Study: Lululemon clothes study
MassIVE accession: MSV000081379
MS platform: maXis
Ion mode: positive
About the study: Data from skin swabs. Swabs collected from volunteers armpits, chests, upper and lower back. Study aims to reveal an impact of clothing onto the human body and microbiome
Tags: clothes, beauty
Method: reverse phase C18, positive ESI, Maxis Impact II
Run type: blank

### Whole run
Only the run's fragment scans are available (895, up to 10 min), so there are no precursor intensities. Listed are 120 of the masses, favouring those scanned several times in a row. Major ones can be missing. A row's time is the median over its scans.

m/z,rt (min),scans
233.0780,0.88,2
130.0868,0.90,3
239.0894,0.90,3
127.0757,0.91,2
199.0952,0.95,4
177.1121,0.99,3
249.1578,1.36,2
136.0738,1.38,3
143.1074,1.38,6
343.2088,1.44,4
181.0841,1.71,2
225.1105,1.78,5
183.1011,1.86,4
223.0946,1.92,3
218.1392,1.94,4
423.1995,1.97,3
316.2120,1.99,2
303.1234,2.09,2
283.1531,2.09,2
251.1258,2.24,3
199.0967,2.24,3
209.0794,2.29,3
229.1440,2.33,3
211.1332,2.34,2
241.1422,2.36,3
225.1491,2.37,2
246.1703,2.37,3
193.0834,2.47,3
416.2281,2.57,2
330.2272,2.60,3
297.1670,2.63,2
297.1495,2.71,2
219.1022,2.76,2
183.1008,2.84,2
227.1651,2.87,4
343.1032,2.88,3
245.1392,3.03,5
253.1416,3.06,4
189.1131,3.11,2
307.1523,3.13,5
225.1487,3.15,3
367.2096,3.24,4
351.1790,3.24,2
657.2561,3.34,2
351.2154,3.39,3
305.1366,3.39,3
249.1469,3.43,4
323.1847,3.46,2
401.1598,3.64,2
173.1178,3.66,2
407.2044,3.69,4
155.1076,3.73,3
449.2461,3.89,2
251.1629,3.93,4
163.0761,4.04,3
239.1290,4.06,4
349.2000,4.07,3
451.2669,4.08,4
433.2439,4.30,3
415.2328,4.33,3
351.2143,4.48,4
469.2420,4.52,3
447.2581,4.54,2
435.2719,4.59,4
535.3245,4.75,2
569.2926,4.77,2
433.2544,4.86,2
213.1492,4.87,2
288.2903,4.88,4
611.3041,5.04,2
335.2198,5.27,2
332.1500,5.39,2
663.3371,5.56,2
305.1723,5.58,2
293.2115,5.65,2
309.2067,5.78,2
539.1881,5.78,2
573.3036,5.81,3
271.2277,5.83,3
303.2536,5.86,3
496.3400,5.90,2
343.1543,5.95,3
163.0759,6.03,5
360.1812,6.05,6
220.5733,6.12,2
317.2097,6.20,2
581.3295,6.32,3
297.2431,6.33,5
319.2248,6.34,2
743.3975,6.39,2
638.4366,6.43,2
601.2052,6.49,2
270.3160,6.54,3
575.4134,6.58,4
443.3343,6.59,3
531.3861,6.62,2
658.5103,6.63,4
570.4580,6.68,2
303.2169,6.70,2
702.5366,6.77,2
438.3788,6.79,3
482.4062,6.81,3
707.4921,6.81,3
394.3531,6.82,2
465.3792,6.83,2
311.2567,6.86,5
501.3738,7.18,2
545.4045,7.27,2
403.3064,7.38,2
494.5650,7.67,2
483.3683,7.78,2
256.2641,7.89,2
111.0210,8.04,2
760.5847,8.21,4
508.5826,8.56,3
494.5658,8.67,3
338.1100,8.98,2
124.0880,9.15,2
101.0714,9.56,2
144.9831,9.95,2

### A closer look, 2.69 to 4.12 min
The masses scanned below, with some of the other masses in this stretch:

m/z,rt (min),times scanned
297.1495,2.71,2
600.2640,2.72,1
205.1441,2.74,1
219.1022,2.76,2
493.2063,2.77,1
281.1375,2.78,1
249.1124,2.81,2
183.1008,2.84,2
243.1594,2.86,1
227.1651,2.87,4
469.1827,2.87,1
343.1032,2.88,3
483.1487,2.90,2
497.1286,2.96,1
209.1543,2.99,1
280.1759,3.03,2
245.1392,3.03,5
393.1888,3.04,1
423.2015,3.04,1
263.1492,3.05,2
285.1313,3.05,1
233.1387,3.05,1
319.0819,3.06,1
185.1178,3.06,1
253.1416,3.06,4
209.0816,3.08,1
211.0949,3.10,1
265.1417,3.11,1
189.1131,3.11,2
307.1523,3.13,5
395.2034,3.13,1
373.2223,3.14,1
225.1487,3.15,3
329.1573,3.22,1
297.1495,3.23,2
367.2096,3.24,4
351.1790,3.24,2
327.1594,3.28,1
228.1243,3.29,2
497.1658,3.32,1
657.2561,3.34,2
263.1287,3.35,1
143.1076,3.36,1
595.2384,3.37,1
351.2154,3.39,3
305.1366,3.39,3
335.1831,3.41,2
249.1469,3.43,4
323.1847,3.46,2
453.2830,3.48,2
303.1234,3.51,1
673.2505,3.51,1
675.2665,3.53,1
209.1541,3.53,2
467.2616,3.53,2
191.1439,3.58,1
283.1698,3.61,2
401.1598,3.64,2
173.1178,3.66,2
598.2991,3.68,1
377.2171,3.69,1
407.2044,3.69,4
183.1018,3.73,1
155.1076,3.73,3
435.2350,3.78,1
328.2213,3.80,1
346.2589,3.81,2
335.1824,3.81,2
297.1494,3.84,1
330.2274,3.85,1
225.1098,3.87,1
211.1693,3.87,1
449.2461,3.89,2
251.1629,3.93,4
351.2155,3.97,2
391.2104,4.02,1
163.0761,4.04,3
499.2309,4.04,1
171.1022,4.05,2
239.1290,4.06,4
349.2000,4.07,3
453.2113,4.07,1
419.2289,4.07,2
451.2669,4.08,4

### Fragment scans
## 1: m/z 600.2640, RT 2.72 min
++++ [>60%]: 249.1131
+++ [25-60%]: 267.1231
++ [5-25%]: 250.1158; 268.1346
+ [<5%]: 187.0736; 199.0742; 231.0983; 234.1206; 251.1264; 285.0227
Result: C28H38O13, [M+NH4]+: Lyoniresinol 9'-glucoside or an isomer (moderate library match). COc1cc(C2c3c(cc(OC)c(O)c3OC)CC(CO)C2COC2OC(CO)C(O)C(O)C2O)cc(OC)c1O Could also be COc1cc(C2c3c(cc(OC)c(O)c3OC)CC(COC3OC(CO)C(O)C(O)C3O)C2CO)cc(OC)c1O. Compound class: Lignans, neolignans and related compounds / Lignan glycosides.
Assigned peaks: 187.0736: C12H11O2+ | 199.0742: C13H11O2+ | 249.1131: C14H17O4+ | 251.1264: C14H19O4+ | 267.1231: C14H19O5+

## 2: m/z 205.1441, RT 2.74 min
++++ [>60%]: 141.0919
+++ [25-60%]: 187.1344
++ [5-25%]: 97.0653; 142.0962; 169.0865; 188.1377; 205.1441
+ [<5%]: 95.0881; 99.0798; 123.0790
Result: Likely formula C10H20O4 ([M+H]+, ion C10H21O4+).
Assigned peaks: 97.0653: C6H9O+ | 99.0798: C6H11O+ | 123.0790: C8H11O+ | 141.0919: C8H13O2+ | 187.1344: C10H19O3+ loss of H2O | 205.1441: C10H21O4+ precursor

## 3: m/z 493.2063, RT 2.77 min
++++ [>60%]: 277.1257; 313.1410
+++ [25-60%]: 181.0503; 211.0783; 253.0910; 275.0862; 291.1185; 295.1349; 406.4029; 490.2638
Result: Precursor loses C6H12O6 to 313.1410. No formula scored well. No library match.

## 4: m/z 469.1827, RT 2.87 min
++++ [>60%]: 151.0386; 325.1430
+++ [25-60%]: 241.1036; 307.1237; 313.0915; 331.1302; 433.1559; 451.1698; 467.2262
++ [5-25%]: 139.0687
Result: Precursor loses H2O to 451.1698. Ranked ion formulas (unconfirmed): C21H29N2O10+ 0.27. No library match.

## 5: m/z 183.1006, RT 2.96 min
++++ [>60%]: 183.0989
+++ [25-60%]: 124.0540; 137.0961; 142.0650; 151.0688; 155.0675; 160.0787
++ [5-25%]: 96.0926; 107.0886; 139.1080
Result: Precursor loses CH2O2 to 137.0961. No formula scored well. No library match.

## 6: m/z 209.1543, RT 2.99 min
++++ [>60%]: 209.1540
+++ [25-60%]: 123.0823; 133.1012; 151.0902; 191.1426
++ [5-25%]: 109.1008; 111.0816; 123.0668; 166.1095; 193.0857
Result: Best ion formula, uncertain: C13H21O2+.

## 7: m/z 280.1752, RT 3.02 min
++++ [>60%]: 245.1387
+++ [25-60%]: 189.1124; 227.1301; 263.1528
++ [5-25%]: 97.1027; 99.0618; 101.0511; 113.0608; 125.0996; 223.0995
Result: Best ion formula, uncertain: C12H26NO6+.
Assigned peaks: 97.1027: C7H13+ | 113.0608: C6H9O2+ | 189.1124: C9H17O4+ loss of C3H9NO2 | 227.1301: C12H19O4+ loss of 2 H2O + NH3 | 245.1387: C12H21O5+ loss of H2O + NH3

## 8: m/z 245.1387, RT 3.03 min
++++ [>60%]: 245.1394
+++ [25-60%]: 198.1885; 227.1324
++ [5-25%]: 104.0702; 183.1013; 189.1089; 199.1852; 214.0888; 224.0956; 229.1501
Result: Best ion formula, uncertain: C12H21O5+. This scan alone may not settle the call. Some main peaks are unassigned, so the spectrum may be mixed.

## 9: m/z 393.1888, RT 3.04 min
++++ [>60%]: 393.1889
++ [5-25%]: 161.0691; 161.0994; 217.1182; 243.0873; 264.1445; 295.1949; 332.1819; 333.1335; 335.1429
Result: Best ion formula, uncertain: C19H30NaO7+. This ion alone may not settle the call.

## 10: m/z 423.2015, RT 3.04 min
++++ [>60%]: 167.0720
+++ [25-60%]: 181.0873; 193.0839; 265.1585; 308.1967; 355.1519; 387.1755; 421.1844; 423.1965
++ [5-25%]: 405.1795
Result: Best ion formula, uncertain: C22H31O8+.
Chance of each structure for C22H30O8 [M+H]+: 5,5'-Dimethoxysecoisolariciresinol, COc1cc(CC(CO)C(CO)Cc2cc(OC)c(O)c(OC)c2)cc(OC)c1O (30%) | other (70%)
Assigned peaks: 167.0720: C9H11O3+ | 181.0873: C10H13O3+ | 193.0839: C11H13O3+ | 265.1585: C19H21O+ | 355.1519: C21H23O5+ | 423.1965: C22H31O8+ precursor

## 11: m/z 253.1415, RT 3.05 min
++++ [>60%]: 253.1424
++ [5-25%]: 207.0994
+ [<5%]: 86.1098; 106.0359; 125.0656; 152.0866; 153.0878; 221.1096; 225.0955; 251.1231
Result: Best ion formula, uncertain: C12H22NaO4+. This scan alone may not settle the call.

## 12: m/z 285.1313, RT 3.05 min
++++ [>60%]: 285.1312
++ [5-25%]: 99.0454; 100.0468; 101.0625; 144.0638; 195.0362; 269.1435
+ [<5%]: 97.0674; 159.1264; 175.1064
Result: Composition C12H22NaO6+; not identified further. This ion alone may not settle the call.

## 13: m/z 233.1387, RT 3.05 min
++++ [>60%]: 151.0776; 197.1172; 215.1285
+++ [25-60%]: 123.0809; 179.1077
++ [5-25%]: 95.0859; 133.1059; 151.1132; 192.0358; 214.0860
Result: Best ion formula, uncertain: C11H21O5+.
Assigned peaks: 95.0859: C7H11+ | 123.0809: C8H11O+ | 151.1132: C10H15O+ | 179.1077: C11H15O2+ loss of 3 H2O | 197.1172: C11H17O3+ loss of 2 H2O | 215.1285: C11H19O4+ loss of H2O

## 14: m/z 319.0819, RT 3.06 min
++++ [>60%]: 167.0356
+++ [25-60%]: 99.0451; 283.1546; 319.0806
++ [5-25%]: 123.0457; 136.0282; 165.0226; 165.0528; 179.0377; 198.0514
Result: Best ion formula, uncertain: C16H15O7+. This scan alone may not settle the call. Some main peaks are unassigned, so the spectrum may be mixed.

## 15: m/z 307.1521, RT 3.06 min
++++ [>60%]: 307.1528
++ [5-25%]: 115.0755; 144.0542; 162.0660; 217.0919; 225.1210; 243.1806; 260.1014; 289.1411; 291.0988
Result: Best ion formula, uncertain: C17H23O5+. This scan alone may not settle the call.

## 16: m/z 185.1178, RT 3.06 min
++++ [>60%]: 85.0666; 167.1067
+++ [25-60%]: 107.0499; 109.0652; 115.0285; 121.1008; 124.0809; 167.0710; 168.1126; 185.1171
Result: Likely formula C10H16O3 ([M+H]+, ion C10H17O3+).
Chance of each structure for C10H16O3 [M+H]+: 1,6,6-trimethyl-2,7-dioxabicyclo[3.2.2]nonan-3-one, CC12CCC(CC(=O)O1)C(C)(C)O2 (13%) | 4-methyl-6-(2-oxobutyl)oxan-2-one, CCC(=O)CC1CC(C)CC(=O)O1 (6%) | CC(=O)CCC1CC(=O)OC1(C)C (4%) | other (77%)
Assigned peaks: 85.0666: C5H9O+ | 107.0499: C7H7O+ | 109.0652: C7H9O+ loss of C3H8O2 | 121.1008: C9H13+ loss of CH2O2 + H2O | 167.1067: C10H15O2+ loss of H2O | 185.1171: C10H17O3+ precursor

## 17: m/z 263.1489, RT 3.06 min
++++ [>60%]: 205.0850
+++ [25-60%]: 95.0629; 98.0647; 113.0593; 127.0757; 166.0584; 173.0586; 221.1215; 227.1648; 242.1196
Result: Best ion formula, uncertain: C12H23O6+. This scan alone may not settle the call. Some main peaks are unassigned, so the spectrum may be mixed.

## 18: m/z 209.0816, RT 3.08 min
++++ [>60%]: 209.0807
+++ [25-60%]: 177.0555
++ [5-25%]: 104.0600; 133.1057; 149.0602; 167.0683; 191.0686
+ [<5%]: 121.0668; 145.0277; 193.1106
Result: Composition C11H13O4+; not identified further.
Chance of each structure for C11H12O4 [M+H]+: Sinapaldehyde, COc1cc(C=CC=O)cc(OC)c1O (6%) | COC(=O)C1=CC2OC1(C)C1(CC1)C2=O (5%) | methyl (E)-3-(2,5-dihydroxy-4-methylphenyl)prop-2-enoate, COC(=O)C=Cc1cc(O)c(C)cc1O (3%) | other (86%)
Assigned peaks: 145.0277: C9H5O2+ | 149.0602: C9H9O2+ loss of C2H4O2 | 177.0555: C10H9O3+ loss of CH4O | 191.0686: C11H11O3+ loss of H2O | 209.0807: C11H13O4+ precursor

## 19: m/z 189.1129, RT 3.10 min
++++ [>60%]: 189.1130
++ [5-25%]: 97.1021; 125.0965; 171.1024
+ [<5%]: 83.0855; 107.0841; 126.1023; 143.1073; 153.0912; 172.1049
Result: [M+H]+ of Azelaic acid (C9H16O4); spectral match. O=C(O)CCCCCCCC(=O)O Lipid shorthand: FA 9:1;O2. Compound class: Fatty Acyls.
Assigned peaks: 83.0855: C6H11+ | 97.1021: C7H13+ loss of C2H4O4 | 107.0841: C8H11+ | 125.0965: C8H13O+ loss of CH2O2 + H2O | 143.1073: C8H15O2+ loss of CH2O2 | 153.0912: C9H13O2+ loss of 2 H2O | 171.1024: C9H15O3+ loss of H2O | 189.1130: C9H17O4+ precursor

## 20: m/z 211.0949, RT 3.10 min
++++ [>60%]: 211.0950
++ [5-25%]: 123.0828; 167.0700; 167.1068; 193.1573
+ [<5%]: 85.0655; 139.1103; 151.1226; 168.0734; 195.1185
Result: Comes out with scan 19, and together they fit one molecule, C9H16O4, as [M+H]+ there and [M+Na]+ here. Without that clue: Best ion formula, uncertain: C11H15O4+. This scan alone may not settle the call.

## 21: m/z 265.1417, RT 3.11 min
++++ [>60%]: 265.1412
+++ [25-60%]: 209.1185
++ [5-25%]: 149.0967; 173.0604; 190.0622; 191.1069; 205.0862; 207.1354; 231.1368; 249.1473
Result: Best ion formula, uncertain: C15H21O4+.
Assigned peaks: 149.0967: C10H13O+ | 191.1069: C12H15O2+ loss of C3H6O2 | 205.0862: C12H13O3+ loss of C3H8O | 209.1185: C12H17O3+ loss of C3H4O | 265.1412: C15H21O4+ precursor

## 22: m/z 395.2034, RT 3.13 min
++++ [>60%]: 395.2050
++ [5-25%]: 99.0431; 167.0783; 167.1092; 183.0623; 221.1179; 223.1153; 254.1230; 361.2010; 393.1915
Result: Best ion formula, uncertain: C19H32NaO7+. This ion alone may not settle the call.

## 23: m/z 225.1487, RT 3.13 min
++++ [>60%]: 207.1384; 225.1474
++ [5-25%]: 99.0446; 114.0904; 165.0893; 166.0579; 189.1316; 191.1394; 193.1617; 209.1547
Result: Composition C13H21O3+; not identified further.
Chance of each structure for C13H20O3 [M+H]+: CC(=O)C=CC12OC1(C)CC(O)CC2(C)C (10%) | CC12CCC3(O1)C(C)(C)CCC(=O)C3(C)O2 (3%) | other (87%)
Assigned peaks: 99.0446: C5H7O2+ | 165.0893: C10H13O2+ loss of C3H8O | 207.1384: C13H19O2+ loss of H2O | 225.1474: C13H21O3+ precursor

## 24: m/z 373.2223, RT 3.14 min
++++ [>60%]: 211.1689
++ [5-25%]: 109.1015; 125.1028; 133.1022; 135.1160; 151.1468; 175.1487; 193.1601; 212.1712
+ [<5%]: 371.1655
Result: [M+H]+ of C19H32O7; a weak lead is CC1=C(CCC(C)OC2OC(CO)C(O)C(O)C2O)C(C)(C)CC(=O)C1 or something close to it. Class: Fatty Acyls.
Assigned peaks: 109.1015: C8H13+ | 133.1022: C10H13+ | 135.1160: C10H15+ | 151.1468: C11H19+ | 175.1487: C13H19+ | 193.1601: C13H21O+ | 211.1689: C13H23O2+

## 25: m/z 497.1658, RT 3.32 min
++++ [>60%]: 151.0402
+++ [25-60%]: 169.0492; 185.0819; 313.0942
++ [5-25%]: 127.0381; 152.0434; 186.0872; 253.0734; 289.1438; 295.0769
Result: Likely formula C23H28O12 ([M+H]+, ion C23H29O12+). Class: Tannins.
Chance of each structure for C23H28O12 [M+H]+: COc1cc(C(=O)OCC2OC(Oc3cc(OC)c(OC)c(OC)c3)C(O)C(O)C2O)ccc1O (44%) | other (56%)
Assigned peaks: 127.0381: C6H7O3+ | 151.0402: C8H7O3+ | 169.0492: C8H9O4+ | 185.0819: C9H13O4+ | 253.0734: C12H13O6+ | 289.1438: C17H21O4+ | 313.0942: C14H17O8+

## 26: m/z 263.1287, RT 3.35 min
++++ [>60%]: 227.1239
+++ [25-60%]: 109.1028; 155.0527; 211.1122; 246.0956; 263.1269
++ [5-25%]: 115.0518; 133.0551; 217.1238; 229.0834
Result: Best ion formula, uncertain: C15H19O4+. Some main peaks are unassigned, so the spectrum may be mixed.

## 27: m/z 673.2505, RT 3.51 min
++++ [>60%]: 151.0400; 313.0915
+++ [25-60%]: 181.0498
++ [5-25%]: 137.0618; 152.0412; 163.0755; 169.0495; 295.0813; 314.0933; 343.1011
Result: Likely formula C34H40O14 ([M+H]+, ion C34H41O14+). Class: Tannins.
Chance of each structure for C34H40O14 [M+H]+: COc1cc(C(=O)OCC2OC(OCC3c4cc(CCCO)cc(OC)c4OC3c3ccc(O)c(OC)c3)C(O)C(O)C2O)ccc1O (in silico) (10%) | COc1cc(OC2OC(COC(=O)c3ccc(O)c(OC)c3)C(O)C(O)C2O)cc(C2Oc3c(OC)cc(CCCO)cc3C2CO)c1 (6%) | Saccharumoside A, COc1cc(C(=O)OCC2OC(Oc3ccc(C4Oc5c(OC)cc(CCCO)cc5C4CO)cc3OC)C(O)C(O)C2O)ccc1O (3%) | other (81%)
Assigned peaks: 151.0400: C8H7O3+ | 163.0755: C10H11O2+ | 169.0495: C8H9O4+ | 181.0498: C9H9O4+ | 295.0813: C14H15O7+ | 313.0915: C14H17O8+ | 343.1011: C15H19O9+

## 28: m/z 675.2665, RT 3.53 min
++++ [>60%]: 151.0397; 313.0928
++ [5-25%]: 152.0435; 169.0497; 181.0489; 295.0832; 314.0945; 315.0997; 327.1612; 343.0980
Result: Likely formula C34H42O14 ([M+H]+, ion C34H43O14+). Class: Lignan glycosides.
Chance of each structure for C34H42O14 [M+H]+: COc1cc(CC(CO)C(CO)Cc2ccc(OC3OC(COC(=O)c4ccc(O)c(OC)c4)C(O)C(O)C3O)c(OC)c2)ccc1O (44%) | other (56%)
Assigned peaks: 151.0397: C8H7O3+ | 169.0497: C8H9O4+ | 181.0489: C9H9O4+ | 295.0832: C14H15O7+ | 313.0928: C14H17O8+ | 327.1612: C20H23O4+ | 343.0980: C22H15O4+

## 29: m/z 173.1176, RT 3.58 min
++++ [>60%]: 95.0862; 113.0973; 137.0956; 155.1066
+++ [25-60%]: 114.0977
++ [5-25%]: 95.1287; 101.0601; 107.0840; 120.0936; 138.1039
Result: Composition C9H17O3+; not identified further.
Assigned peaks: 95.0862: C7H11+ loss of C2H6O3 | 101.0601: C5H9O2+ loss of C4H8O | 107.0840: C8H11+ | 113.0973: C7H13O+ loss of C2H4O2 | 137.0956: C9H13O+ loss of 2 H2O | 155.1066: C9H15O2+ loss of H2O

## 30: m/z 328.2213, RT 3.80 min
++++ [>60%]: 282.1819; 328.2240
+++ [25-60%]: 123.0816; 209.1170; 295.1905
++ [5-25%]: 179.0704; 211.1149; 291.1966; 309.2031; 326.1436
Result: Best ion formula, uncertain: C16H30N3O4+. This spectrum alone may not be enough to confirm it.
Chance of each structure for C16H29N3O4 [M+H]+: Diprotin B, CC(C)CC(NC(=O)C1CCCN1C(=O)C(N)C(C)C)C(=O)O (10%) | CCC(C)C(NC(=O)C1CCCN1C(=O)C(N)C(C)C)C(=O)O (6%) | Ile-Pro-Val, CCC(C)C(N)C(=O)N1CCCC1C(=O)NC(C(=O)O)C(C)C (6%) | other (78%)
Assigned peaks: 123.0816: C8H11O+ | 179.0704: C10H11O3+ | 209.1170: C12H17O3+ | 282.1819: C14H24N3O3+ loss of C2H6O | 328.2240: C16H30N3O4+ precursor

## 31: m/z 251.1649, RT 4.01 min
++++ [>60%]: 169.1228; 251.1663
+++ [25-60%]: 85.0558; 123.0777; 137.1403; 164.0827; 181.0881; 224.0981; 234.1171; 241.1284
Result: Best ion formula, uncertain: C15H23O3+. Some main peaks are unassigned, so the spectrum may be mixed.

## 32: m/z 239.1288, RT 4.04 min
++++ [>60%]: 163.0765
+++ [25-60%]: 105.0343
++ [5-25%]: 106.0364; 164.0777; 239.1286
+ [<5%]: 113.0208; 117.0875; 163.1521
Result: Likely formula C13H18O4 ([M+H]+, ion C13H19O4+). Class: Benzene and substituted derivatives.
Assigned peaks: 105.0343: C7H5O+ | 163.0765: C10H11O2+ loss of C3H8O2 | 239.1286: C13H19O4+ precursor

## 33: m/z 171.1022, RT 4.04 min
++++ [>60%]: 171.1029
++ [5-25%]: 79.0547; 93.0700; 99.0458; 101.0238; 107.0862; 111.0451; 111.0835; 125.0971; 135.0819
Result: Composition C9H15O3+; not identified further.
Assigned peaks: 79.0547: C6H7+ loss of C3H8O3 | 93.0700: C7H9+ loss of C2H6O3 | 99.0458: C5H7O2+ loss of C4H8O | 101.0238: C4H5O3+ loss of C5H10 | 107.0862: C8H11+ loss of CH2O2 + H2O | 111.0451: C6H7O2+ loss of C3H8O | 125.0971: C8H13O+ loss of CH2O2 | 135.0819: C9H11O+ loss of 2 H2O | 171.1029: C9H15O3+ precursor

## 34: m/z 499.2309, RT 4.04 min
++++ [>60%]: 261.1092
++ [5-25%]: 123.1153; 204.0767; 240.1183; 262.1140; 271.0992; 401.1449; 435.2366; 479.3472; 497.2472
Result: Appears at about the same time as scan 32, and together they fit one molecule, C13H18O4, as [M+H]+ there and [2M+Na]+ here. The ion is then C26H36NaO8+.
Assigned peaks: 271.0992: C16H15O4+

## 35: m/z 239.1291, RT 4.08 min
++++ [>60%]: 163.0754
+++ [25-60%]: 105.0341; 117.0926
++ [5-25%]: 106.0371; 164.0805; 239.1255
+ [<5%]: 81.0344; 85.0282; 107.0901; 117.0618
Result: Likely formula C13H18O4 ([M+H]+, ion C13H19O4+). Class: Benzene and substituted derivatives.
Assigned peaks: 105.0341: C7H5O+ | 117.0926: C6H13O2+ | 163.0754: C10H11O2+ loss of C3H8O2 | 239.1255: C13H19O4+ precursor

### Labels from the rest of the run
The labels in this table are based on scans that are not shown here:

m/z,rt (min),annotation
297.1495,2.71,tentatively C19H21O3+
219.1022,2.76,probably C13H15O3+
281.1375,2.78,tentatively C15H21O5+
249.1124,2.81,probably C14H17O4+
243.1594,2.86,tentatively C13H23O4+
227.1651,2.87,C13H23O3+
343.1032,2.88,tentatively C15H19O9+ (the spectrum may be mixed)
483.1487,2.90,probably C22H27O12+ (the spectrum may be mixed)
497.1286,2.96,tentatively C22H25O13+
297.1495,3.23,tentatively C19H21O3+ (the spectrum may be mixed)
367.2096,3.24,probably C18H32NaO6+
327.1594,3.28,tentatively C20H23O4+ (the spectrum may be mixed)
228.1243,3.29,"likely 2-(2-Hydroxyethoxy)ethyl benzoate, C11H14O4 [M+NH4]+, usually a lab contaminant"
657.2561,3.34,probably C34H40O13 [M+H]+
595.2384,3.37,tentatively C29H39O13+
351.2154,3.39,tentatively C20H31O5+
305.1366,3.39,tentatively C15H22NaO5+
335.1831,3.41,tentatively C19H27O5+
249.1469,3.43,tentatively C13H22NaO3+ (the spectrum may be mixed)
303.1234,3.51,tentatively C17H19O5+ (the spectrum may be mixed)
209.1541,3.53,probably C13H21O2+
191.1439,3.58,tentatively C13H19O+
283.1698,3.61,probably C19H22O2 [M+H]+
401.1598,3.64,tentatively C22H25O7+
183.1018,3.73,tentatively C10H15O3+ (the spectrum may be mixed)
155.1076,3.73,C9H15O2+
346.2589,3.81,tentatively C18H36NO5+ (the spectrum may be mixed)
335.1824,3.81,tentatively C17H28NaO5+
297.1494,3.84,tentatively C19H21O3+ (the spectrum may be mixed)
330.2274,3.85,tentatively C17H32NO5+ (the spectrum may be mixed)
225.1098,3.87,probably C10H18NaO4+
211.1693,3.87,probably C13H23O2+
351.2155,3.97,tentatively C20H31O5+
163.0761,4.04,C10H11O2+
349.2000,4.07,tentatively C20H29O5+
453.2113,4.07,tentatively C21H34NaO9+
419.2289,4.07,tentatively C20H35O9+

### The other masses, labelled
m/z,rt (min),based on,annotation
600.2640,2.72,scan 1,"tentatively Lyoniresinol 9'-glucoside or an isomer, C28H38O13 [M+NH4]+"
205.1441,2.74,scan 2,probably C10H20O4 [M+H]+
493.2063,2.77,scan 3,unknown
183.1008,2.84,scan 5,unknown
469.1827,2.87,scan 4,unknown
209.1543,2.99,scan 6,tentatively C13H21O2+
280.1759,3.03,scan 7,tentatively C12H26NO6+
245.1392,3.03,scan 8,tentatively C12H21O5+ (the spectrum may be mixed)
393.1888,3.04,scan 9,tentatively C19H30NaO7+
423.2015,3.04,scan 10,tentatively C22H31O8+
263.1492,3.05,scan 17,tentatively C12H23O6+ (the spectrum may be mixed)
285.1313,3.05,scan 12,probably C12H22NaO6+
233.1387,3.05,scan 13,tentatively C11H21O5+
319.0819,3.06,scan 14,tentatively C16H15O7+ (the spectrum may be mixed)
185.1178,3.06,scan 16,probably C10H16O3 [M+H]+
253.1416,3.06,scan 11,tentatively C12H22NaO4+
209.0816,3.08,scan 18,C11H13O4+
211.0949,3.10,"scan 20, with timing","tentatively C11H15O4+, though it may just be [M+Na]+ of the molecule that gives 189.1131 (putatively Azelaic acid)"
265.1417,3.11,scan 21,tentatively C15H21O4+
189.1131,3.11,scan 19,"putatively Azelaic acid, C9H16O4 [M+H]+"
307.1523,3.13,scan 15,tentatively C17H23O5+
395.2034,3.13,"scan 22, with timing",probably [M+Na]+ of the molecule that gives 373.2223 (C19H32O7)
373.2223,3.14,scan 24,"tentatively CC1=C(CCC(C)OC2OC(CO)C(O)C(O)C2O)C(C)(C)CC(=O)C1 or an isomer, C19H32O7 [M+H]+"
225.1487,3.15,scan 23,C13H21O3+
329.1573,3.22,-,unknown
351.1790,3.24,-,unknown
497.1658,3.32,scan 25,probably C23H28O12 [M+H]+
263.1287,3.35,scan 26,tentatively C15H19O4+ (the spectrum may be mixed)
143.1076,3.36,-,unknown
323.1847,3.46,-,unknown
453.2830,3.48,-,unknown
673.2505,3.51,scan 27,probably C34H40O14 [M+H]+
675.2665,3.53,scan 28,probably C34H42O14 [M+H]+
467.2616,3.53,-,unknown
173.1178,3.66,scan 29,C9H17O3+
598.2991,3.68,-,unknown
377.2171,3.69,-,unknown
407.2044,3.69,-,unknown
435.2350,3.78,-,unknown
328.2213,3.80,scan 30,tentatively C16H30N3O4+
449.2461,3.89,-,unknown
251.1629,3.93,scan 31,tentatively C15H23O3+ (the spectrum may be mixed)
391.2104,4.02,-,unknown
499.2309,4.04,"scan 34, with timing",probably [2M+Na]+ of the molecule that gives 239.1290 (C13H18O4)
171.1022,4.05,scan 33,C9H15O3+
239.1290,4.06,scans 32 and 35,probably C13H18O4 [M+H]+
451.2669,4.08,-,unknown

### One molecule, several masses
- At 3.14 min, 2 masses probably come from one molecule, tentatively CC1=C(CCC(C)OC2OC(CO)C(O)C(O)C2O)C(C)(C)CC(=O)C1 or an isomer (C19H32O7): 373.2223 [M+H]+ and 395.2034 [M+Na]+.
- At 4.06 min, 2 masses probably come from one molecule, C13H18O4: 239.1290 [M+H]+ and 499.2309 [2M+Na]+.